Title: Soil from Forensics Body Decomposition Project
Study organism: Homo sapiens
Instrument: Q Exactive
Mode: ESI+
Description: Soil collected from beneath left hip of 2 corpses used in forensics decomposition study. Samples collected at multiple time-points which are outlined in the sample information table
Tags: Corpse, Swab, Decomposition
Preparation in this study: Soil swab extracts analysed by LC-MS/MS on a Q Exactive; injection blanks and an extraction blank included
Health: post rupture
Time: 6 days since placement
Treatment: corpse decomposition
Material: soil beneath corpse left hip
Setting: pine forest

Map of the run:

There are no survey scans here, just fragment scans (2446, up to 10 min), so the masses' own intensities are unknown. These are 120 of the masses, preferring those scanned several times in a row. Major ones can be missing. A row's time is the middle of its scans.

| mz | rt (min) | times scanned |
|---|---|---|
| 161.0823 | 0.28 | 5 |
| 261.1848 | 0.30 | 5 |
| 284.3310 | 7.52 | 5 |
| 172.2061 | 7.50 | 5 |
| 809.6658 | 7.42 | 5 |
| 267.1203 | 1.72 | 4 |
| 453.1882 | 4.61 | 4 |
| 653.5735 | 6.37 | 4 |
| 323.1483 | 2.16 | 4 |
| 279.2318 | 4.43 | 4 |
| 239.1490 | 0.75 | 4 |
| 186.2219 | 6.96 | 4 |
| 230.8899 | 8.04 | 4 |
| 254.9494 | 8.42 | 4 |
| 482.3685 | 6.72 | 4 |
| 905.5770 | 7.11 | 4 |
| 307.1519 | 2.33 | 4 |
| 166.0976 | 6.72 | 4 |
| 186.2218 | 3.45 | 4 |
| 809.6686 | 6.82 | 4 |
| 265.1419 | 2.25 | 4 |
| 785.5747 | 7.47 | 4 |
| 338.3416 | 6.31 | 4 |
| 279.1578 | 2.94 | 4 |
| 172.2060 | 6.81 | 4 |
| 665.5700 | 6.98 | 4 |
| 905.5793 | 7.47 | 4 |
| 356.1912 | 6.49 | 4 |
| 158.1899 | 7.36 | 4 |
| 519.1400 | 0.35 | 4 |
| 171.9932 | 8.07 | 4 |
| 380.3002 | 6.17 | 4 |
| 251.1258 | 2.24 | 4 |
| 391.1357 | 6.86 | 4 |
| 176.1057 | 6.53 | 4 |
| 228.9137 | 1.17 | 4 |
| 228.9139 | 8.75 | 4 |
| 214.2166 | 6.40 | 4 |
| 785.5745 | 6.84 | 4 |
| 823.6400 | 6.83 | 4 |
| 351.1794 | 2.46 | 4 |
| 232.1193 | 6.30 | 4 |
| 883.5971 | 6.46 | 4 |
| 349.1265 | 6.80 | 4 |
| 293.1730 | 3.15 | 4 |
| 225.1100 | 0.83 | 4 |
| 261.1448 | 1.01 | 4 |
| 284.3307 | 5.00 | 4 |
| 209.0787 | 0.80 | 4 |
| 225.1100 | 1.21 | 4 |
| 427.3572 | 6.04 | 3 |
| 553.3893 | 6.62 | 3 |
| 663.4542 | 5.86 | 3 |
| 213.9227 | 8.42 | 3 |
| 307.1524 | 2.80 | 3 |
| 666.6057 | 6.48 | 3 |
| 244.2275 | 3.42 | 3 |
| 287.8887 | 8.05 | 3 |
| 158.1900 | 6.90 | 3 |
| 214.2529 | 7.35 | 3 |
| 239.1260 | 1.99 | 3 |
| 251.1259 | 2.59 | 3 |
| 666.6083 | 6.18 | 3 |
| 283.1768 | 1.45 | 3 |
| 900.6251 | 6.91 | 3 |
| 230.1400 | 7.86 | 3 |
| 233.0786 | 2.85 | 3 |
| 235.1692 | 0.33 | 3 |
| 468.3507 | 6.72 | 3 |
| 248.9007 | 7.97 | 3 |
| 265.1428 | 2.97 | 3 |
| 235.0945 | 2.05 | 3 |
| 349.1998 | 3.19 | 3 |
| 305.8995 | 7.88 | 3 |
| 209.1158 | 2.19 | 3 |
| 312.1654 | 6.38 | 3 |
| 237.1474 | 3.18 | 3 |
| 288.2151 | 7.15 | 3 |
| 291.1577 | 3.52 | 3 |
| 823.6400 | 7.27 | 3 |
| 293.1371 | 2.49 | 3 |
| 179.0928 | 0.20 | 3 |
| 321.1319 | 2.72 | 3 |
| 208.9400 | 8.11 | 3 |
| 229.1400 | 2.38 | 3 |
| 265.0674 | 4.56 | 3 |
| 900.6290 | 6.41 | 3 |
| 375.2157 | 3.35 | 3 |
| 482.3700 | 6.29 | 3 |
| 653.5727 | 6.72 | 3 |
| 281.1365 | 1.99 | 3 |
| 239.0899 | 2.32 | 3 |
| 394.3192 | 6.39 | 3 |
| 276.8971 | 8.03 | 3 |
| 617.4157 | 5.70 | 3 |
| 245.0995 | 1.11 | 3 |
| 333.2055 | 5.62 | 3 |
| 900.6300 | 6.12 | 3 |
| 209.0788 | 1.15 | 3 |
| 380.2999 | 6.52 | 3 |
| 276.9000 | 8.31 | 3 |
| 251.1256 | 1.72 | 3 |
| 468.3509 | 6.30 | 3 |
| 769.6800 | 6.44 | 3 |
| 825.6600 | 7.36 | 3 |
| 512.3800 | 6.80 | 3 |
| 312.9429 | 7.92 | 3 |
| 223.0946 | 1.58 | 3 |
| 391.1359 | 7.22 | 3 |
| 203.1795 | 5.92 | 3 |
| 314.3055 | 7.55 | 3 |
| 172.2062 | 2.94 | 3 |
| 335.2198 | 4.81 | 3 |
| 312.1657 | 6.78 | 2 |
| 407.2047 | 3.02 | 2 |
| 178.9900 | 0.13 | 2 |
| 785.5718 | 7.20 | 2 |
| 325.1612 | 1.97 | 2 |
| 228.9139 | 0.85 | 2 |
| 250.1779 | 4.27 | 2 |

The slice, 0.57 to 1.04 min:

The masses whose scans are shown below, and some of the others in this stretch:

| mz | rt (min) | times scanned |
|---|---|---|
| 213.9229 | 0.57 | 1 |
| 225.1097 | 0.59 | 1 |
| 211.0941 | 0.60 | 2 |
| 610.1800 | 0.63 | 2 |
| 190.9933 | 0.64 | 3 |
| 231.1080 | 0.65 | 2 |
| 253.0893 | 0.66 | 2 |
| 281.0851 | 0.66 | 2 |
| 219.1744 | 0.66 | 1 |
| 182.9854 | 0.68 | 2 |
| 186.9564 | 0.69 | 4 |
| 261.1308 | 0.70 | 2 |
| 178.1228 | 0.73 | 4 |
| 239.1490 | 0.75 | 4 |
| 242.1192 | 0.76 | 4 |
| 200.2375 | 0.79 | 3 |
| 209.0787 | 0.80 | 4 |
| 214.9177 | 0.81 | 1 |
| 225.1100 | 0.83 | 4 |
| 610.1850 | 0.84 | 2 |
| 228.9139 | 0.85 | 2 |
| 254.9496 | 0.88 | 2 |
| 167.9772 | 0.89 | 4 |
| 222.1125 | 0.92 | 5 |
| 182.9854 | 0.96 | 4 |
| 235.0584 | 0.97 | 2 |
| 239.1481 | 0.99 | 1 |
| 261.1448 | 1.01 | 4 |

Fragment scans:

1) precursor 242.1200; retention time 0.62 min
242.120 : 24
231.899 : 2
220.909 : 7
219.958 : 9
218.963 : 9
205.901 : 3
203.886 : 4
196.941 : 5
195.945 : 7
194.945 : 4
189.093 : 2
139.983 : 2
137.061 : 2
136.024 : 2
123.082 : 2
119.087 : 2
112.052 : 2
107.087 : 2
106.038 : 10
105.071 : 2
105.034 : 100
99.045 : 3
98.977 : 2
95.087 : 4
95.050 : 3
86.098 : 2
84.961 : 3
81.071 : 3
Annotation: Tentative formulas, best first: C12H20NO2S+, score 0.12. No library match.

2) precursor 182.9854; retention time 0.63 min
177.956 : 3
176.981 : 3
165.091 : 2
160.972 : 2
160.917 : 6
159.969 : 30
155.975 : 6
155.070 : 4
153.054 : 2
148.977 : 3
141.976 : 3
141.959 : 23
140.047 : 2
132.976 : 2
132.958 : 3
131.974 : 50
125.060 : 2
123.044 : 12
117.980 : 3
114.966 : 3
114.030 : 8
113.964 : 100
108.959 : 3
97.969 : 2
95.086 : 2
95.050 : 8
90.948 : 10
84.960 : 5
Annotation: Likely inorganic or metal-containing ion. Estimated probability 0.80.

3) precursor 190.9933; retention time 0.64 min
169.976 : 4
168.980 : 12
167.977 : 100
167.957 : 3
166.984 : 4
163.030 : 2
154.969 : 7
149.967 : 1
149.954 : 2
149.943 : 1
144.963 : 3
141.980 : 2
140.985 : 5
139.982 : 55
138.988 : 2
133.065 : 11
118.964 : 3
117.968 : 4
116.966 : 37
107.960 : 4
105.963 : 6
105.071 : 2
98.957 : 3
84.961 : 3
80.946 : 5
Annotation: Likely inorganic or metal-containing ion. Estimated probability 0.80.

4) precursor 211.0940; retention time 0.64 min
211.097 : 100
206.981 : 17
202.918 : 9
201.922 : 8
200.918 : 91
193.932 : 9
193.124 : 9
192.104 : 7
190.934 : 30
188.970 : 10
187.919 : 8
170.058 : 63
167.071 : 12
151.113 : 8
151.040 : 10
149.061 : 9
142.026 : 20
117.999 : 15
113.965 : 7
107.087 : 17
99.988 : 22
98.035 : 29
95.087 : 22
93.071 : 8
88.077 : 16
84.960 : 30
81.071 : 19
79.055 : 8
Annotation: Tentative composition C11H15O4+.

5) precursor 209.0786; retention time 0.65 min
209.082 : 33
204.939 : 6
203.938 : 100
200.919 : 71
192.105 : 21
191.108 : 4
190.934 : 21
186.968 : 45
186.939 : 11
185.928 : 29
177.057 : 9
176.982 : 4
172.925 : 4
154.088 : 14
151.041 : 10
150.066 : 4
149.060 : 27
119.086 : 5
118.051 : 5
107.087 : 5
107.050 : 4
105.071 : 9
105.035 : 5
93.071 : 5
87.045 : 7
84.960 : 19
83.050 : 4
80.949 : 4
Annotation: Small ions: 107.087 C8H11+, 93.071 C7H9+, 87.045 C4H7O2+. No formula scored well. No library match.

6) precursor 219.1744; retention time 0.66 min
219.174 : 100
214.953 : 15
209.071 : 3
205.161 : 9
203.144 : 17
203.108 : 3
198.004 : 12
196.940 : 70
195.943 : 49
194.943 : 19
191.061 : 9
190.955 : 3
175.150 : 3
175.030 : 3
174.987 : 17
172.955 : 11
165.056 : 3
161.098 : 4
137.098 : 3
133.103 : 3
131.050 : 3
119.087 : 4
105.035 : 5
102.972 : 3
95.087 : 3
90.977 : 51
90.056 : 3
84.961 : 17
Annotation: Tentative composition C15H23O+. The call may need more than this one scan. Some main peaks are unassigned, so the spectrum may be mixed.

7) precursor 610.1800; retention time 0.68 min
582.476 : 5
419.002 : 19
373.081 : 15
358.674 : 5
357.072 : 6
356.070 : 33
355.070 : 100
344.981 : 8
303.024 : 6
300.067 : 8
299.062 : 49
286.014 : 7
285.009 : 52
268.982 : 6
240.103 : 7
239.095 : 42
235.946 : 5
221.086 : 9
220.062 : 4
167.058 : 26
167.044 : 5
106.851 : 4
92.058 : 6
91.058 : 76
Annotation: Likely siloxane background ion. Estimated probability 0.95.

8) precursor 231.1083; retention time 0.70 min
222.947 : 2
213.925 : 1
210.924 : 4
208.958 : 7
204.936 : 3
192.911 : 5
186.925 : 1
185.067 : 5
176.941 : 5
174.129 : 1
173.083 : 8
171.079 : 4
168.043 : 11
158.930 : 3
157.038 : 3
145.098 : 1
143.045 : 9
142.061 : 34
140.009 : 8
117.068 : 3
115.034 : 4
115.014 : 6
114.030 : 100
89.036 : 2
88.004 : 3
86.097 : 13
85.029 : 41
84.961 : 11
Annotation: Small ions: 143.045 C5H7N2O3+, 142.061 C5H8N3O2+. Tentative formulas, best first: C8H15N4O4+, score 0.20. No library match.

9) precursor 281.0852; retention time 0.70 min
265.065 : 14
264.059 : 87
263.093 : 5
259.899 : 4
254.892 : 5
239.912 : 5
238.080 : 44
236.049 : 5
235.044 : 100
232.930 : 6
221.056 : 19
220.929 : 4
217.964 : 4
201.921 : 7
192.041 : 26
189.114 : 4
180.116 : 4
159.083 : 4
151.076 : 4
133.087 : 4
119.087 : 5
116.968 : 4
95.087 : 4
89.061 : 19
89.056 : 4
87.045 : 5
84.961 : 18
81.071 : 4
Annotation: Neutral losses: NH3 to 264.059, HNCO to 238.080, C2H6O to 235.044. Tentative formulas, best first: C9H14N4NaO5+, score 0.37. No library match.

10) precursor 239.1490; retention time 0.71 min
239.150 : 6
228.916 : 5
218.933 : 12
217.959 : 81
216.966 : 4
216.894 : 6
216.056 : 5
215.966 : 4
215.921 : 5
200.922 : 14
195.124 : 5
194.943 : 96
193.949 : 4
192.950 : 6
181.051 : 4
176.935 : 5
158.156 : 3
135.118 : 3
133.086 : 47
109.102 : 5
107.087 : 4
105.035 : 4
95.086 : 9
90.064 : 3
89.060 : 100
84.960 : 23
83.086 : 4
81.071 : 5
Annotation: Tentatively pentaethylene glycol, OCCOCCOCCOCCOCCO (C10H22O6, [M+H]+). Some main peaks are unassigned, so the spectrum may be mixed.

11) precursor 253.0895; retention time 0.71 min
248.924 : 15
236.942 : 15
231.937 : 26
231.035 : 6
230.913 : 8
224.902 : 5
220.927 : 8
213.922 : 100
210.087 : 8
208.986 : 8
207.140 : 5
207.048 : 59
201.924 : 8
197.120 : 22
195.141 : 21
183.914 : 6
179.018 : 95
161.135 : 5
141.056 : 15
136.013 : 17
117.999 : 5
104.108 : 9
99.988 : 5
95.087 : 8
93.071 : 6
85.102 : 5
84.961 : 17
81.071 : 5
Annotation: Neutral losses: C2H6O to 207.048. Small ions: 95.087 C7H11+, 93.071 C7H9+, 85.102 C6H13+, 81.071 C6H9+. No formula scored well. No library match.

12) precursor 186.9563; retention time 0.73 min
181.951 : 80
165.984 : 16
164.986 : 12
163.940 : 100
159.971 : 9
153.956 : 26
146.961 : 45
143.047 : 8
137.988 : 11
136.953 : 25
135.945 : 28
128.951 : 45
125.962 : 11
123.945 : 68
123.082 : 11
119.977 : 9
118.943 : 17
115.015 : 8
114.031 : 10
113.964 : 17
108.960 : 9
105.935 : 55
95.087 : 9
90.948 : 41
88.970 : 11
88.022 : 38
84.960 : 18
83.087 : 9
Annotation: Likely inorganic or metal-containing ion. Estimated probability 0.80.

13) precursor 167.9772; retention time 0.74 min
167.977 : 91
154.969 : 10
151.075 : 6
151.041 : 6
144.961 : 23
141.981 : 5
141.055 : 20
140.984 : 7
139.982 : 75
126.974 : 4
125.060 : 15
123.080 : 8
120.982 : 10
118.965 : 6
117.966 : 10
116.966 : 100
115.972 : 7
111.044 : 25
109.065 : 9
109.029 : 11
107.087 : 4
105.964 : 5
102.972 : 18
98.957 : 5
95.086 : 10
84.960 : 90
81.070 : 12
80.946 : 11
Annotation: Likely inorganic or metal-containing ion. Estimated probability 0.80.

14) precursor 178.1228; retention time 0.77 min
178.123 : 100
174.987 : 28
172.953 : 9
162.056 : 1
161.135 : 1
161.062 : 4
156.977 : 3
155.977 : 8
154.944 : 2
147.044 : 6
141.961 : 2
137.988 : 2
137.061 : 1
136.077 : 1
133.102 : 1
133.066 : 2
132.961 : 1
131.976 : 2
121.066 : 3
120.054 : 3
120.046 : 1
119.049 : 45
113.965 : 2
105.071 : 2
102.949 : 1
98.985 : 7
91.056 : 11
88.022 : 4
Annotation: Tentative composition C11H16NO+.

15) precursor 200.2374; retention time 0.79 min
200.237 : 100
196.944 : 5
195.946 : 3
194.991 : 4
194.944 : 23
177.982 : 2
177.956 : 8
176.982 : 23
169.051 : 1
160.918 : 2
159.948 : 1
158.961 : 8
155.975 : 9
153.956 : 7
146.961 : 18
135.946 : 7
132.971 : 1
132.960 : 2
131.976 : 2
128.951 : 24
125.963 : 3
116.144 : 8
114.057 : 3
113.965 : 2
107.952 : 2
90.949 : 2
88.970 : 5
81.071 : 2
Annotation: Likely inorganic or metal-containing ion. Estimated probability 0.80.

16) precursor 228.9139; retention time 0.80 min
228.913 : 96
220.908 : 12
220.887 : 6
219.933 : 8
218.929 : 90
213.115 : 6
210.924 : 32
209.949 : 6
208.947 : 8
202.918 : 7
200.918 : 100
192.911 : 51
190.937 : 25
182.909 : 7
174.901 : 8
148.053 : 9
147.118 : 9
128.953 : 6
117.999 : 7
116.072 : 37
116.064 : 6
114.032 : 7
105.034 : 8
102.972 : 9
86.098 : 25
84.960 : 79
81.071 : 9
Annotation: Likely inorganic or metal-containing ion. Estimated probability 0.80.

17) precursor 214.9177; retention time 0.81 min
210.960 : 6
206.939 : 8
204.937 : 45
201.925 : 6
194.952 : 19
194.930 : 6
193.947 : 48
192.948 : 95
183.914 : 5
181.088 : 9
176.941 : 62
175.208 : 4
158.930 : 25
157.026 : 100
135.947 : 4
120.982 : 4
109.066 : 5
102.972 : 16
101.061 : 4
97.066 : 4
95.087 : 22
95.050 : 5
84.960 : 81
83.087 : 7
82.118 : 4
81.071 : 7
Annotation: Likely inorganic or metal-containing ion. Estimated probability 0.80.

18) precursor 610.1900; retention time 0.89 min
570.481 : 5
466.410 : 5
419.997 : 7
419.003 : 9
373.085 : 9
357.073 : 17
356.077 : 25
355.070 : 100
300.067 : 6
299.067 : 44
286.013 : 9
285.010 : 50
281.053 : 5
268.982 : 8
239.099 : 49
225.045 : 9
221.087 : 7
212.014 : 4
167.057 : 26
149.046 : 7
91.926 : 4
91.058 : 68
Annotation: Likely siloxane background ion. Estimated probability 0.95.

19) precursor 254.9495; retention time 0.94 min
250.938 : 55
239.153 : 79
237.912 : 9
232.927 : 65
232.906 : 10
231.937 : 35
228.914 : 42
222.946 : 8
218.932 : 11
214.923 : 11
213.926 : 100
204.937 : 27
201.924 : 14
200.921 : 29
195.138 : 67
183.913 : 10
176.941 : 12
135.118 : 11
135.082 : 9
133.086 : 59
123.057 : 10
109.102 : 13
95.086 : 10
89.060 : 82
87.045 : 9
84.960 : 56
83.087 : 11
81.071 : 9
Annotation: Likely inorganic or metal-containing ion. Estimated probability 0.80.

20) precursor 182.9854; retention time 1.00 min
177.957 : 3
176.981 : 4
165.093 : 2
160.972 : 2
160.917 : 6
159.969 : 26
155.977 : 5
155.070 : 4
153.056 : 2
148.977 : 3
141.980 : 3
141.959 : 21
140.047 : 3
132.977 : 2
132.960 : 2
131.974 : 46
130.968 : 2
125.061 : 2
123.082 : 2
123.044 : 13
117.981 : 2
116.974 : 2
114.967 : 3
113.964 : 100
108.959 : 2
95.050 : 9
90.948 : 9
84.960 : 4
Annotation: Likely inorganic or metal-containing ion. Estimated probability 0.80.

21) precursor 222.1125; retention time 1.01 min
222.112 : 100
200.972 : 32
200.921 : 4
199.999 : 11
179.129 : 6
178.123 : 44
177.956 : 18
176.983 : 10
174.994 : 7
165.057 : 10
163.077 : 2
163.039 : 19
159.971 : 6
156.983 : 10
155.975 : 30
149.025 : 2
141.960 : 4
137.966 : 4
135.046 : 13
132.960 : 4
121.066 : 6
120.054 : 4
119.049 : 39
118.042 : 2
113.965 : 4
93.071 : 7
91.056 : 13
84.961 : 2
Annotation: Composition C12H16NO3+; not identified further.

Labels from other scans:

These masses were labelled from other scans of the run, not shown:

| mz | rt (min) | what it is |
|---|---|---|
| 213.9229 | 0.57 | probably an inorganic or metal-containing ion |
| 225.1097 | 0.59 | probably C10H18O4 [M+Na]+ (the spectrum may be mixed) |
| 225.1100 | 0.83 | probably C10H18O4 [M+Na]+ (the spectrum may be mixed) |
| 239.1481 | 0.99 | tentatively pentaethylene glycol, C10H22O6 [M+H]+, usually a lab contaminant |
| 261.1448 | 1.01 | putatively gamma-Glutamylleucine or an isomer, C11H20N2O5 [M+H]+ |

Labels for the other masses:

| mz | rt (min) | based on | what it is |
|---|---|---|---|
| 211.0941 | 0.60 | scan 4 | tentatively C11H15O4+ |
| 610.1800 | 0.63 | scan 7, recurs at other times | probably a siloxane background ion (perhaps background, or a peak's tail) |
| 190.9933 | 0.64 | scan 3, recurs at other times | probably an inorganic or metal-containing ion (perhaps background, or a peak's tail) |
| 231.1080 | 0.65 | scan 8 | unknown |
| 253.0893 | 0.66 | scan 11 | unknown |
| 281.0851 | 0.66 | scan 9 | unknown |
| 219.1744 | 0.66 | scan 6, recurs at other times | tentatively C15H23O+ (the spectrum may be mixed) (perhaps background, or a peak's tail) |
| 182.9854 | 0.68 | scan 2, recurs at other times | probably an inorganic or metal-containing ion (perhaps background, or a peak's tail) |
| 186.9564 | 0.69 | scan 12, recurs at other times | probably an inorganic or metal-containing ion (perhaps background, or a peak's tail) |
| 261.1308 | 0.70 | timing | probably [M+Na]+ of the molecule that gives 239.1490 (tentatively pentaethylene glycol), usually a lab contaminant |
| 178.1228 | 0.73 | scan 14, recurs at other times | tentatively C11H16NO+ (perhaps background, or a peak's tail) |
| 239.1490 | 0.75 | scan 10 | tentatively pentaethylene glycol, C10H22O6 [M+H]+ (the spectrum may be mixed), usually a lab contaminant |
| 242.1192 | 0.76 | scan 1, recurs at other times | unknown (perhaps background, or a peak's tail) |
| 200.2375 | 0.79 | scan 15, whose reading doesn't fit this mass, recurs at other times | unknown (perhaps background, or a peak's tail) |
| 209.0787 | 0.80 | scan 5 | unknown |
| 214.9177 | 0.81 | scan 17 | probably an inorganic or metal-containing ion |
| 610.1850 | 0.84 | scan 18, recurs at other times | probably a siloxane background ion (perhaps background, or a peak's tail) |
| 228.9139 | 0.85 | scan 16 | probably an inorganic or metal-containing ion |
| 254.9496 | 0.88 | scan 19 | probably an inorganic or metal-containing ion |
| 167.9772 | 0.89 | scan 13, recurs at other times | probably an inorganic or metal-containing ion (perhaps background, or a peak's tail) |
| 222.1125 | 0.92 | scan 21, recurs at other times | probably C12H16NO3+ (perhaps background, or a peak's tail) |
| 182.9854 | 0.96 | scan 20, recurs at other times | probably an inorganic or metal-containing ion (perhaps background, or a peak's tail) |
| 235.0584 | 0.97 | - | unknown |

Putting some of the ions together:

- At 0.75 min, 2 masses probably come from one molecule, tentatively pentaethylene glycol (C10H22O6), usually a lab contaminant: 239.1490 [M+H]+ and 261.1308 [M+Na]+.